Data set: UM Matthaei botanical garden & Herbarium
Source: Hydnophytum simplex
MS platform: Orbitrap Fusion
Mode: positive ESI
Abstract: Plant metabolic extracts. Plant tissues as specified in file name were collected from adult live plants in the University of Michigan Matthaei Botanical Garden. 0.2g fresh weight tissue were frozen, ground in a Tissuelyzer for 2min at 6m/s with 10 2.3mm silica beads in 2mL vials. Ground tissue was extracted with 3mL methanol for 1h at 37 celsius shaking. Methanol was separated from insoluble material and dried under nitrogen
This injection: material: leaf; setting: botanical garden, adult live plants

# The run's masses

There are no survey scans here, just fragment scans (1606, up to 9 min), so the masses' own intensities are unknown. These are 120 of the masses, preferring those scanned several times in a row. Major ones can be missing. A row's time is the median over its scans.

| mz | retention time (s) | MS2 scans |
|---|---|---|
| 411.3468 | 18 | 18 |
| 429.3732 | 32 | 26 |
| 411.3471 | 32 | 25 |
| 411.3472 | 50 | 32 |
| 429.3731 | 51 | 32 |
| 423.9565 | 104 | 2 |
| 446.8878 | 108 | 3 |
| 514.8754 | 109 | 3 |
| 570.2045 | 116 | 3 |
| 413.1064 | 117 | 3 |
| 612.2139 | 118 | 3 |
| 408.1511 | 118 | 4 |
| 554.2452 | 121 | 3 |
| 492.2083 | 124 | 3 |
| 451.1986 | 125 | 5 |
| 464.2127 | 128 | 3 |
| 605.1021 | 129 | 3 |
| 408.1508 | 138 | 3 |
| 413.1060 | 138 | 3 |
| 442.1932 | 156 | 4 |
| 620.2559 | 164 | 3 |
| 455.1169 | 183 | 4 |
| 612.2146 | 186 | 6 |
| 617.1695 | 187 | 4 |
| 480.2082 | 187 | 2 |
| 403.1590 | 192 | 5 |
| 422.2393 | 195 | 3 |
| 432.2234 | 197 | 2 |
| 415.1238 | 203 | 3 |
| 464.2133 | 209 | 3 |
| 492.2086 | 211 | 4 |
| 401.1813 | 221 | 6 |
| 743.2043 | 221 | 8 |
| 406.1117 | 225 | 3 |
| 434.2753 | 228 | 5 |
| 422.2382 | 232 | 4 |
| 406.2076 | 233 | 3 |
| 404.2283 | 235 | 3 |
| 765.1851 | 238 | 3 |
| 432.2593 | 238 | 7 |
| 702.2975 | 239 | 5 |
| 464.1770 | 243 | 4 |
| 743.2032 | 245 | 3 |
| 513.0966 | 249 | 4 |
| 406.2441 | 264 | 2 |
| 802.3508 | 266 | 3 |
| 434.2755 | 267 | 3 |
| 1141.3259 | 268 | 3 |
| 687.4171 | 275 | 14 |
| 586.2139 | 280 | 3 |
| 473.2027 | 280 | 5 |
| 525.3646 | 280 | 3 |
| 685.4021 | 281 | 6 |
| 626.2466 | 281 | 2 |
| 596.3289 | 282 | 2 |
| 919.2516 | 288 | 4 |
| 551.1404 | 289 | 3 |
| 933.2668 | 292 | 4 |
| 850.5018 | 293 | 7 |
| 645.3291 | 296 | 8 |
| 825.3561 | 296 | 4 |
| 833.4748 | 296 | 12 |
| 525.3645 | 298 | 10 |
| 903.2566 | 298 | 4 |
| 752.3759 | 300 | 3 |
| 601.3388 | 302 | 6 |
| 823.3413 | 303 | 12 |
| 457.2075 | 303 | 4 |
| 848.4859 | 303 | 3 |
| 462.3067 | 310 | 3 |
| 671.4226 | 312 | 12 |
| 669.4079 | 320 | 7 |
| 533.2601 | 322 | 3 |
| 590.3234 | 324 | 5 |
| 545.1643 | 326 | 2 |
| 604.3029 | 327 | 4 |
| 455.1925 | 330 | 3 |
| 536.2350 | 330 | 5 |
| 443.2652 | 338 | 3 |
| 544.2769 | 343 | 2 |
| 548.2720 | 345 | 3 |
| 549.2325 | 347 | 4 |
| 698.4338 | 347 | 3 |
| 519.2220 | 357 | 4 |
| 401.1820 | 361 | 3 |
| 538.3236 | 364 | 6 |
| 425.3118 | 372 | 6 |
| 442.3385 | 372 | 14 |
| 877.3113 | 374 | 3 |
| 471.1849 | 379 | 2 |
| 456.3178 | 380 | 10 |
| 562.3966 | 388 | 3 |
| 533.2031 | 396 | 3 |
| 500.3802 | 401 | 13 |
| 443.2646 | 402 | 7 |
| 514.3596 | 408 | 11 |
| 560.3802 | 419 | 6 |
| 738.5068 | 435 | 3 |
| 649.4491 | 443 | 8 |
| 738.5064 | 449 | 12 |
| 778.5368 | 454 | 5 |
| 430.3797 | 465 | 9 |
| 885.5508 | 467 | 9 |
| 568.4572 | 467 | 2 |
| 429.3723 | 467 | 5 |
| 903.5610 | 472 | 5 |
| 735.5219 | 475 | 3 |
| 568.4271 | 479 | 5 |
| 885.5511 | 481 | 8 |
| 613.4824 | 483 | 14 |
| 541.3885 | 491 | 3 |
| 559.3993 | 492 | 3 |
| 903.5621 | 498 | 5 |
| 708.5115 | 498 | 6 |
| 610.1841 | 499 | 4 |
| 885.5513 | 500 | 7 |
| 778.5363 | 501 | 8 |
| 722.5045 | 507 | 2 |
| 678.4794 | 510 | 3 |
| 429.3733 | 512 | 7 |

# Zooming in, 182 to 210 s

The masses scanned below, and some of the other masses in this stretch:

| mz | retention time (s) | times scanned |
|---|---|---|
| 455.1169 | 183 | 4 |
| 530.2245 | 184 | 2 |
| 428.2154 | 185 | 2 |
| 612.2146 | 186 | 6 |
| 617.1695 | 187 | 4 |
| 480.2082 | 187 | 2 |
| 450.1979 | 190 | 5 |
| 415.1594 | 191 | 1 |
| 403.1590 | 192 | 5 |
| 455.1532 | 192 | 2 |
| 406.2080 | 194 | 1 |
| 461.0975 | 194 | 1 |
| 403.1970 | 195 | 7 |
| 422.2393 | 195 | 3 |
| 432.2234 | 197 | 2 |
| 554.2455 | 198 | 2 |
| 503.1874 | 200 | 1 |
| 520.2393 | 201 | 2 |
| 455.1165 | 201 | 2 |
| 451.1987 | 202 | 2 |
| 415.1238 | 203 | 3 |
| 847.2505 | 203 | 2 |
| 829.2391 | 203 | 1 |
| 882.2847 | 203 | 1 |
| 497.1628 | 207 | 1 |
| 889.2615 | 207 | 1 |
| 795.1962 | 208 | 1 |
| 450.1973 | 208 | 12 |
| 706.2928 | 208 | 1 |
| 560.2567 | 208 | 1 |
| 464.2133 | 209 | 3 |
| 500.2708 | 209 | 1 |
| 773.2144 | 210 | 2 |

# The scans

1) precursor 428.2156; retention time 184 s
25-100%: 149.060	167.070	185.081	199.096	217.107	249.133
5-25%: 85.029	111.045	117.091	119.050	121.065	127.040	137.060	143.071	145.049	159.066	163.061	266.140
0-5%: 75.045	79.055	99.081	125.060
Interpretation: C17H34NO11+; most likely C17H30O11 as [M+NH4]+. No structure assigned. Confidence 0.94. Class: Organooxygen compounds.
Peak formulas, by exact mass: m/z 85.029 C4H5O2+ | m/z 111.045 C6H7O2+ | m/z 117.091 C6H13O2+ | m/z 119.050 C8H7O+ | m/z 121.065 C8H9O+ | m/z 125.060 C7H9O2+ | m/z 127.040 C6H7O3+ | m/z 137.060 C8H9O2+ | m/z 143.071 C7H11O3+ | m/z 145.049 C6H9O4+ | m/z 149.060 C9H9O2+ | m/z 159.066 C7H11O4+ | m/z 163.061 C6H11O5+ | m/z 167.070 C9H11O3+ | m/z 185.081 C9H13O4+ | m/z 199.096 C10H15O4+ | m/z 217.107 C10H17O5+ | m/z 249.133 C11H21O6+ | m/z 266.140 C14H20NO4+

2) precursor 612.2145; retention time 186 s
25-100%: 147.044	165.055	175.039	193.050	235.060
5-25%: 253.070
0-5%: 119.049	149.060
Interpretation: The ion is C24H38NO17+. Confidence 0.95.
Peak formulas, by exact mass: m/z 147.044 C9H7O2+ | m/z 165.055 C9H9O3+ | m/z 175.039 C10H7O3+ | m/z 193.050 C10H9O4+ | m/z 235.060 C12H11O5+ | m/z 253.070 C12H13O6+

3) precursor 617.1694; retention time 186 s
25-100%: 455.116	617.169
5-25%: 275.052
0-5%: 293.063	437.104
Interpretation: C24H34NaO17+; most likely C24H34O17 as [M+Na]+. No structure assigned. Confidence 0.99.
Chance of each structure for C24H34O17 [M+Na]+: CC(=O)OCC1(O)C=CC2C(C(=O)OC3OC(CO)C(O)C(O)C3O)=COC(OC3OC(CO)C(O)C(O)C3O)C21 (in silico): 0.12 | CC(=O)OCC1=CC(O)C2C(C(=O)OC3OC(CO)C(O)C(O)C3O)=COC(OC3OC(CO)C(O)C(O)C3O)C12 (in silico): 0.04 | none of these: 0.84
Peak formulas, by exact mass: m/z 275.052 C12H12NaO6+ | m/z 293.063 C12H14NaO7+ | m/z 455.116 C18H24NaO12+ | m/z 617.169 C24H34NaO17+ precursor

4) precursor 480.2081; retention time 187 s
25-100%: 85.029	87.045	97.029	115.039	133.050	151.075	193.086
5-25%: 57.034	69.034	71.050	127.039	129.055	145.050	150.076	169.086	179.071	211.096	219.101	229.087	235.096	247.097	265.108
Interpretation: Tentatively COc1cc(CCOC2OC(COC3OCC(O)(CO)C3O)C(O)C(O)C2O)ccc1O or a related isomer (C20H30O12, [M+NH4]+). Confidence 0.51.
Chance of each structure for C20H30O12 [M+NH4]+: COc1cc(CCOC2OC(COC3OCC(O)(CO)C3O)C(O)C(O)C2O)ccc1O: 0.14 | COc1cc(CCO)ccc1OC1OC(COC2OCC(O)(CO)C2O)C(O)C(O)C1O: 0.05 | none of these: 0.81
Peak formulas, by exact mass: m/z 57.034 C3H5O+ | m/z 69.034 C4H5O+ | m/z 71.050 C4H7O+ | m/z 85.029 C4H5O2+ | m/z 87.045 C4H7O2+ | m/z 97.029 C5H5O2+ | m/z 115.039 C5H7O3+ | m/z 127.039 C6H7O3+ | m/z 129.055 C6H9O3+ | m/z 133.050 C5H9O4+ | m/z 145.050 C6H9O4+ | m/z 150.076 C5H12NO4+ | m/z 151.075 C9H11O2+ | m/z 169.086 C9H13O3+ | m/z 179.071 C10H11O3+ | m/z 193.086 C11H13O3+ | m/z 211.096 C11H15O4+ | m/z 219.101 C13H15O3+ | m/z 229.087 C14H13O3+ | m/z 235.096 C13H15O4+ | m/z 247.097 C14H15O4+

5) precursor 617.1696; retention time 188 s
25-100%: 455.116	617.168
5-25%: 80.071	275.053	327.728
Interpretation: The ion is C24H34NaO17+. Confidence 0.91.
Peak formulas, by exact mass: m/z 275.053 C12H12NaO6+ | m/z 455.116 C18H24NaO12+ | m/z 617.168 C24H34NaO17+ precursor

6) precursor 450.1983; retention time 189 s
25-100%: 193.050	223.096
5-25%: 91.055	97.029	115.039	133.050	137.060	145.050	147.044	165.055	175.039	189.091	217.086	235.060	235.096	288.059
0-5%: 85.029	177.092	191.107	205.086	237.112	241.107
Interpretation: C19H32NO11+; most likely C19H28O11 as [M+NH4]+. No structure assigned. Confidence 0.98.
Peak formulas, by exact mass: m/z 85.029 C4H5O2+ | m/z 91.055 C7H7+ | m/z 97.029 C5H5O2+ | m/z 115.039 C5H7O3+ | m/z 133.050 C5H9O4+ | m/z 137.060 C8H9O2+ | m/z 145.050 C6H9O4+ | m/z 147.044 C9H7O2+ | m/z 165.055 C9H9O3+ | m/z 175.039 C10H7O3+ | m/z 189.091 C12H13O2+ | m/z 193.050 C10H9O4+ | m/z 205.086 C12H13O3+ | m/z 217.086 C13H13O3+ | m/z 223.096 C12H15O4+ | m/z 235.060 C12H11O5+ | m/z 235.096 C13H15O4+ | m/z 237.112 C13H17O4+

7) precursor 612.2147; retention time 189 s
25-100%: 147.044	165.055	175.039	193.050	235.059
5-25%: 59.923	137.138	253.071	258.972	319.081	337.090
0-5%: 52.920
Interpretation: Elutes with scan 3, and the two masses fit one molecule, C24H34O17, as [M+Na]+ there and [M+NH4]+ here. The ion is then C24H38NO17+.
Peak formulas, by exact mass: m/z 147.044 C9H7O2+ | m/z 165.055 C9H9O3+ | m/z 175.039 C10H7O3+ | m/z 193.050 C10H9O4+ | m/z 235.059 C12H11O5+ | m/z 253.071 C12H13O6+ | m/z 319.081 C16H15O7+

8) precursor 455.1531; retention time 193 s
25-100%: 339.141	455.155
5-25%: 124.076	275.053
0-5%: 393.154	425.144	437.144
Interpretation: C19H28NaO11+; most likely C19H28O11 as [M+Na]+. No structure assigned. Confidence 0.90. Class: Organooxygen compounds. Another ion of the same compound would help confirm this.
Peak formulas, by exact mass: m/z 275.053 C12H12NaO6+ | m/z 339.141 C15H24NaO7+ | m/z 455.155 C19H28NaO11+ precursor

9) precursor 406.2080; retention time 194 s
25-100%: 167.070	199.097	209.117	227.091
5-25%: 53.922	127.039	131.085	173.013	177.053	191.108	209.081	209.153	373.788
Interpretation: Ion formula probably C18H32NO9+. Confidence 0.81.
Peak formulas, by exact mass: m/z 127.039 C6H7O3+ | m/z 131.085 C10H11+ | m/z 167.070 C9H11O3+ | m/z 191.108 C12H15O2+ | m/z 199.097 C10H15O4+ | m/z 209.081 C11H13O4+ | m/z 209.117 C12H17O3+ | m/z 209.153 C13H21O2+ | m/z 227.091 C11H15O5+

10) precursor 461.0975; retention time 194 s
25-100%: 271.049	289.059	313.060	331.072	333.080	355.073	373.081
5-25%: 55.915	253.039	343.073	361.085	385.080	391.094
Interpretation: Reads as metal adduct ion. Confidence 0.74.

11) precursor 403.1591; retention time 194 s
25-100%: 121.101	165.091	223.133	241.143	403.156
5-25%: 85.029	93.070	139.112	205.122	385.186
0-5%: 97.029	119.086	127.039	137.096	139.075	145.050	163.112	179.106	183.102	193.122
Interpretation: Ion formula probably C16H28NaO10+. This scan alone may not settle the call. Confidence 0.63.
Chance of each structure for C16H28O10 [M+Na]+: C=CC(C)(C)OC1OC(COC2OCC(O)(CO)C2O)C(O)C(O)C1O: 0.15 | none of these: 0.85
Peak formulas, by exact mass: m/z 85.029 C4H5O2+ | m/z 93.070 C7H9+ | m/z 121.101 C9H13+ | m/z 127.039 C6H7O3+ | m/z 137.096 C9H13O+ | m/z 139.112 C9H15O+ | m/z 145.050 C6H9O4+ | m/z 165.091 C10H13O2+ | m/z 179.106 C11H15O2+ | m/z 183.102 C10H15O3+ | m/z 205.122 C13H17O2+ | m/z 223.133 C13H19O3+ | m/z 241.143 C13H21O4+ | m/z 403.156 C16H28NaO10+ precursor

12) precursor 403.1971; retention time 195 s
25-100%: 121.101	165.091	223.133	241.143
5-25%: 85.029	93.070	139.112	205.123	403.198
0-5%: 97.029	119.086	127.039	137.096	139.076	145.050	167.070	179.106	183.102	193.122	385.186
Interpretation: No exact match. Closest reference: a known compound, CC(=O)CCC1=C(C)C(OC2OC(CO)C(O)C(O)C2O)C(O)CC1(C)C ([M+H-H2O]+ 371.2064), shifted by +31.9898 (+O2). Ion formula C19H31O9+. Treat the relationship as a lead only.
Peak formulas, by exact mass: m/z 85.029 C4H5O2+ | m/z 93.070 C7H9+ | m/z 97.029 C5H5O2+ | m/z 119.086 C9H11+ | m/z 121.101 C9H13+ | m/z 127.039 C6H7O3+ | m/z 139.076 C8H11O2+ | m/z 139.112 C9H15O+ | m/z 145.050 C6H9O4+ | m/z 165.091 C10H13O2+ | m/z 167.070 C9H11O3+ | m/z 179.106 C11H15O2+ | m/z 183.102 C10H15O3+ | m/z 205.123 C13H17O2+ | m/z 223.133 C13H19O3+ | m/z 241.143 C13H21O4+ | m/z 403.198 C19H31O9+ precursor

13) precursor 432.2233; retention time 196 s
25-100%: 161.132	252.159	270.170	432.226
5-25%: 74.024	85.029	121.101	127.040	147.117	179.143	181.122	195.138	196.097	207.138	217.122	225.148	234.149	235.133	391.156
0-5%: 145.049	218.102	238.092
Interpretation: Ion formula probably C20H34NO9+. Confidence 0.89.
Peak formulas, by exact mass: m/z 74.024 C2H4NO2+ | m/z 85.029 C4H5O2+ | m/z 121.101 C9H13+ | m/z 127.040 C6H7O3+ | m/z 145.049 C6H9O4+ | m/z 147.117 C11H15+ | m/z 161.132 C12H17+ | m/z 179.143 C12H19O+ | m/z 181.122 C11H17O2+ | m/z 195.138 C12H19O2+ | m/z 196.097 C10H14NO3+ | m/z 207.138 C13H19O2+ | m/z 217.122 C14H17O2+ | m/z 225.148 C13H21O3+ | m/z 234.149 C14H20NO2+ | m/z 235.133 C14H19O3+ | m/z 238.092 C8H16NO7+ | m/z 252.159 C14H22NO3+ | m/z 270.170 C14H24NO4+ | m/z 432.226 C20H34NO9+ precursor

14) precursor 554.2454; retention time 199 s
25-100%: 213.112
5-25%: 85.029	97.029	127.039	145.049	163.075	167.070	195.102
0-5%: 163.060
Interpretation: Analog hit: Orcinol gentiobioside | Cc1cc(O)cc(OC2OC(COC3OC(CO)C(O)C(O)C3O)C(O)C(O)C2O)c1 | [M+NH4]+ | delta +88.0524 | +C4H8O2. Ion C23H40NO14+, neutral C23H36O14. The formula is firmer than the structure.
Peak formulas, by exact mass: m/z 85.029 C4H5O2+ | m/z 97.029 C5H5O2+ | m/z 127.039 C6H7O3+ | m/z 145.049 C6H9O4+ | m/z 163.060 C6H11O5+ | m/z 167.070 C9H11O3+ | m/z 195.102 C11H15O3+ | m/z 213.112 C11H17O4+

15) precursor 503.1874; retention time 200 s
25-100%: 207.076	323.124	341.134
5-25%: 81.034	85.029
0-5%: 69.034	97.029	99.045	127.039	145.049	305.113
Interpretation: C21H31N2O12+; most likely C21H30N2O12 as [M+H]+. No structure assigned. Confidence 0.94.
Peak formulas, by exact mass: m/z 81.034 C5H5O+ | m/z 85.029 C4H5O2+ | m/z 99.045 C5H7O2+ | m/z 127.039 C6H7O3+ | m/z 207.076 C10H11N2O3+ | m/z 323.124 C15H19N2O6+ | m/z 341.134 C15H21N2O7+

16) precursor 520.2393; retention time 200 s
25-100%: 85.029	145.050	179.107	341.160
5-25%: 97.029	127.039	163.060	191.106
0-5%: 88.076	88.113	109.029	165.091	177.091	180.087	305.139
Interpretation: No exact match. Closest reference: Orcinol gentiobioside, Cc1cc(O)cc(OC2OC(COC3OC(CO)C(O)C(O)C3O)C(O)C(O)C2O)c1 ([M+NH4]+ 466.1919), shifted by +54.0470 (+C4H6). Formula C23H34O12, [M+NH4]+. The formula is firmer than the structure.
Peak formulas, by exact mass: m/z 85.029 C4H5O2+ | m/z 97.029 C5H5O2+ | m/z 109.029 C6H5O2+ | m/z 127.039 C6H7O3+ | m/z 145.050 C6H9O4+ | m/z 163.060 C6H11O5+ | m/z 179.107 C11H15O2+ | m/z 341.160 C17H25O7+

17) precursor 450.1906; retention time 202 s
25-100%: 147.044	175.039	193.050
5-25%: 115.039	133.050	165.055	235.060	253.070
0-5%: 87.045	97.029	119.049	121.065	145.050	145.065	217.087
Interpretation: Low-mass fragments fit 115.039 C5H7O3+. Formula candidates: C18H32N3O8S+ 0.31; C26H28NO6+ 0.27. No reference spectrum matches.

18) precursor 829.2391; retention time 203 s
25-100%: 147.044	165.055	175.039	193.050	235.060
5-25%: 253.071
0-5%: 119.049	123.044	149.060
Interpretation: The ion is C36H45O22+. Confidence 0.97.
Peak formulas, by exact mass: m/z 119.049 C8H7O+ | m/z 123.044 C7H7O2+ | m/z 147.044 C9H7O2+ | m/z 165.055 C9H9O3+ | m/z 175.039 C10H7O3+ | m/z 193.050 C10H9O4+ | m/z 235.060 C12H11O5+ | m/z 253.071 C12H13O6+

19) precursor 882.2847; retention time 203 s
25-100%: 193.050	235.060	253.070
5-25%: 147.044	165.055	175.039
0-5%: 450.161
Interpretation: Tentatively Asperulosidic acid, CC(=O)OCC1=CC(O)C2C(C(=O)O)=COC(OC3OC(CO)C(O)C(O)C3O)C12 or a related isomer (C18H24O12, [2M+NH4]+). Another ion of the same compound would help confirm this. Confidence 0.54.
Peak formulas, by exact mass: m/z 147.044 C9H7O2+ | m/z 165.055 C9H9O3+ | m/z 175.039 C10H7O3+ | m/z 193.050 C10H9O4+ | m/z 235.060 C12H11O5+ | m/z 253.070 C12H13O6+

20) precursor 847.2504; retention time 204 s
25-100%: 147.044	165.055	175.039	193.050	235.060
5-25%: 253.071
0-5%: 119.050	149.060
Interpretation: Ion formula probably C36H47O23+. Confidence 0.73.
Peak formulas, by exact mass: m/z 147.044 C9H7O2+ | m/z 165.055 C9H9O3+ | m/z 175.039 C10H7O3+ | m/z 193.050 C10H9O4+ | m/z 235.060 C12H11O5+ | m/z 253.071 C12H13O6+

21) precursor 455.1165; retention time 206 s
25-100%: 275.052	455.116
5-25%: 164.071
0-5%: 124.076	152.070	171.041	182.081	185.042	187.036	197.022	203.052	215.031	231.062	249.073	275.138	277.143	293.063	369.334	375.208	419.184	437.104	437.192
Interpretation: Level 3: C18H24O12 | [M+Na]+ | Asperulosidic acid or isomer | CC(=O)OCC1=CC(O)C2C(C(=O)O)=COC(OC3OC(CO)C(O)C(O)C3O)C12.
Peak formulas, by exact mass: m/z 171.041 C9H8NaO2+ | m/z 185.042 C6H10NaO5+ | m/z 187.036 C9H8NaO3+ | m/z 197.022 C10H6NaO3+ | m/z 203.052 C6H12NaO6+ | m/z 215.031 C10H8NaO4+ | m/z 231.062 C11H12NaO4+ | m/z 249.073 C11H14NaO5+ | m/z 275.052 C12H12NaO6+ | m/z 293.063 C12H14NaO7+ | m/z 455.116 C18H24NaO12+ precursor

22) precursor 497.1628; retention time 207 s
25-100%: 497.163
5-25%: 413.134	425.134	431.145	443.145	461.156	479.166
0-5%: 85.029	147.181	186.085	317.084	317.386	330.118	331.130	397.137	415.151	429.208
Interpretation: Ion formula probably C21H30NaO12+. This scan alone may not settle the call.

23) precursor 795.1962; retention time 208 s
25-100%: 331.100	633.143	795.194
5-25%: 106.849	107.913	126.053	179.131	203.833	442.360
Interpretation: C33H40NaO21+; most likely C33H40O21 as [M+Na]+. No structure assigned. Confidence 0.72. Class: Flavonoids.
Chance of each structure for C33H40O21 [M+Na]+: CC1OC(Oc2cc(O)c3c(=O)c(OC4OC(CO)C(O)C(O)C4O)c(-c4ccc(O)c(O)c4)oc3c2)C(O)C(O)C1OC1OC(CO)C(O)C(O)C1O: 0.17 | CC1OC(Oc2c(-c3ccc(O)c(O)c3)oc3cc(OC4OC(CO)C(O)C(O)C4O)cc(O)c3c2=O)C(OC2OC(CO)C(O)C(O)C2O)C(O)C1O: 0.11 | COC1OC(Oc2cc(O)cc3oc(-c4ccc(O)c(O)c4)c(OC4OC(COC5OC(C)C(O)C(O)C5O)C(O)C(O)C4O)c(=O)c23)C(O)C(O)C1O: 0.05 | none of these: 0.67
Peak formulas, by exact mass: m/z 331.100 C12H20NaO9+ | m/z 633.143 C27H30NaO16+ | m/z 795.194 C33H40NaO21+ precursor

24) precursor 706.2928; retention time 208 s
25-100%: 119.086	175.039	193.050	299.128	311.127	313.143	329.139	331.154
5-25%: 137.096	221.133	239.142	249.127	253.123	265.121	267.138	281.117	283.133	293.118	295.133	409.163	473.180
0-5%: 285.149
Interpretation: Ion formula probably C31H48NO17+. Confidence 0.63.
Peak formulas, by exact mass: m/z 119.086 C9H11+ | m/z 137.096 C9H13O+ | m/z 175.039 C10H7O3+ | m/z 193.050 C10H9O4+ | m/z 221.133 C17H17+ | m/z 239.142 C17H19O+ | m/z 249.127 C18H17O+ | m/z 253.123 C17H17O2+ | m/z 265.121 C18H17O2+ | m/z 267.138 C18H19O2+ | m/z 281.117 C18H17O3+ | m/z 283.133 C18H19O3+ | m/z 285.149 C18H21O3+ | m/z 293.118 C19H17O3+ | m/z 295.133 C19H19O3+ | m/z 299.128 C18H19O4+ | m/z 311.127 C19H19O4+ | m/z 313.143 C19H21O4+ | m/z 329.139 C19H21O5+ | m/z 331.154 C19H23O5+

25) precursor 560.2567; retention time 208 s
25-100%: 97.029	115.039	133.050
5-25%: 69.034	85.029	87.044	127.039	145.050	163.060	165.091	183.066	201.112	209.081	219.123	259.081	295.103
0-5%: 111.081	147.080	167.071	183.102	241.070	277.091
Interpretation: C22H42NO15+; most likely C22H38O15 as [M+NH4]+. No structure assigned. Confidence 0.96.
Peak formulas, by exact mass: m/z 69.034 C4H5O+ | m/z 85.029 C4H5O2+ | m/z 87.044 C4H7O2+ | m/z 97.029 C5H5O2+ | m/z 111.081 C7H11O+ | m/z 115.039 C5H7O3+ | m/z 127.039 C6H7O3+ | m/z 133.050 C5H9O4+ | m/z 145.050 C6H9O4+ | m/z 163.060 C6H11O5+ | m/z 165.091 C10H13O2+ | m/z 167.071 C9H11O3+ | m/z 183.066 C9H11O4+ | m/z 201.112 C10H17O4+ | m/z 209.081 C11H13O4+ | m/z 219.123 C10H19O5+ | m/z 241.070 C11H13O6+ | m/z 259.081 C11H15O7+ | m/z 295.103 C11H19O9+

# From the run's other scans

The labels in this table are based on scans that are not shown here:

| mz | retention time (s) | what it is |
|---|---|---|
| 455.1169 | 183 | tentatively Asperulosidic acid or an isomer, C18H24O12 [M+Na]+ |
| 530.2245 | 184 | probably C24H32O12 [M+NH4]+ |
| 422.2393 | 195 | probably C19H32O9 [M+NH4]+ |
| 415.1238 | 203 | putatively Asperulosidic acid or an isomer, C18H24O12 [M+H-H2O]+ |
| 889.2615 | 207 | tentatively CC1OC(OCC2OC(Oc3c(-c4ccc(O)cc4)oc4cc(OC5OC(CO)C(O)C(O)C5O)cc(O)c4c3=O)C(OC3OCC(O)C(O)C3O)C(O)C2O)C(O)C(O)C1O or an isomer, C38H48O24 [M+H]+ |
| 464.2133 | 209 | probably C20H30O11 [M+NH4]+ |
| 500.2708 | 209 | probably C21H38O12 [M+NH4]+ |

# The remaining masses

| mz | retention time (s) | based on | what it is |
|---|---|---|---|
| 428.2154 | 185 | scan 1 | probably C17H30O11 [M+NH4]+ |
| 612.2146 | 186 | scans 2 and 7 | probably C24H34O17 [M+NH4]+ |
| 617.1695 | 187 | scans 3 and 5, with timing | probably [M+Na]+ of the molecule that gives 612.2146 (C24H34O17) |
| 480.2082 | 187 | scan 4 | tentatively COc1cc(CCOC2OC(COC3OCC(O)(CO)C3O)C(O)C(O)C2O)ccc1O or an isomer, C20H30O12 [M+NH4]+ |
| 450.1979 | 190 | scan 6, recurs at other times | probably C19H28O11 [M+NH4]+ (perhaps background, or a peak's tail) |
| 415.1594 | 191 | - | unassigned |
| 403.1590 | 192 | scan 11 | tentatively C16H28NaO10+ |
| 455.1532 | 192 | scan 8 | probably C19H28O11 [M+Na]+ |
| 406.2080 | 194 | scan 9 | tentatively C18H32NO9+ |
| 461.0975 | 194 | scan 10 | probably a metal adduct ion |
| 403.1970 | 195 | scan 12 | C19H31O9+ |
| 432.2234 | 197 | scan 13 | tentatively C20H34NO9+ |
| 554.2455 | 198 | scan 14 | probably C23H36O14 [M+NH4]+ |
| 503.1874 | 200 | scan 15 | probably C21H30N2O12 [M+H]+ |
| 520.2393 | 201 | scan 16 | probably C23H34O12 [M+NH4]+ |
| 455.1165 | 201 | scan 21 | tentatively Asperulosidic acid or an isomer, C18H24O12 [M+Na]+ |
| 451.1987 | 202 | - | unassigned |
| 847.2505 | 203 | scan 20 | tentatively C36H47O23+ |
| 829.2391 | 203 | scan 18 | C36H45O22+ |
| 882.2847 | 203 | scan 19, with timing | probably [2M+NH4]+ of the molecule that gives 415.1238 (putatively Asperulosidic acid or an isomer) |
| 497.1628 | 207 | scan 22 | tentatively C21H30NaO12+ |
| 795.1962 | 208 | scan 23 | probably C33H40O21 [M+Na]+ |
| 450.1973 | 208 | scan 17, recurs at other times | unassigned (perhaps background, or a peak's tail) |
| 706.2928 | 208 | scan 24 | tentatively C31H48NO17+ |
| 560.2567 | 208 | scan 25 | probably C22H38O15 [M+NH4]+ |
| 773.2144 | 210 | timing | probably [M+H]+ of the molecule that gives 795.1962 (C33H40O21) |

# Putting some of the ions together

- At 186 s, 2 masses probably come from one molecule, C24H34O17: 612.2146 [M+NH4]+ and 617.1695 [M+Na]+.
- At 203 s, 2 masses probably come from one molecule, putatively Asperulosidic acid or an isomer (C18H24O12): 415.1238 [M+H-H2O]+ and 882.2847 [2M+NH4]+.
- At 208 s, 2 masses probably come from one molecule, C33H40O21: 795.1962 [M+Na]+ and 773.2144 [M+H]+.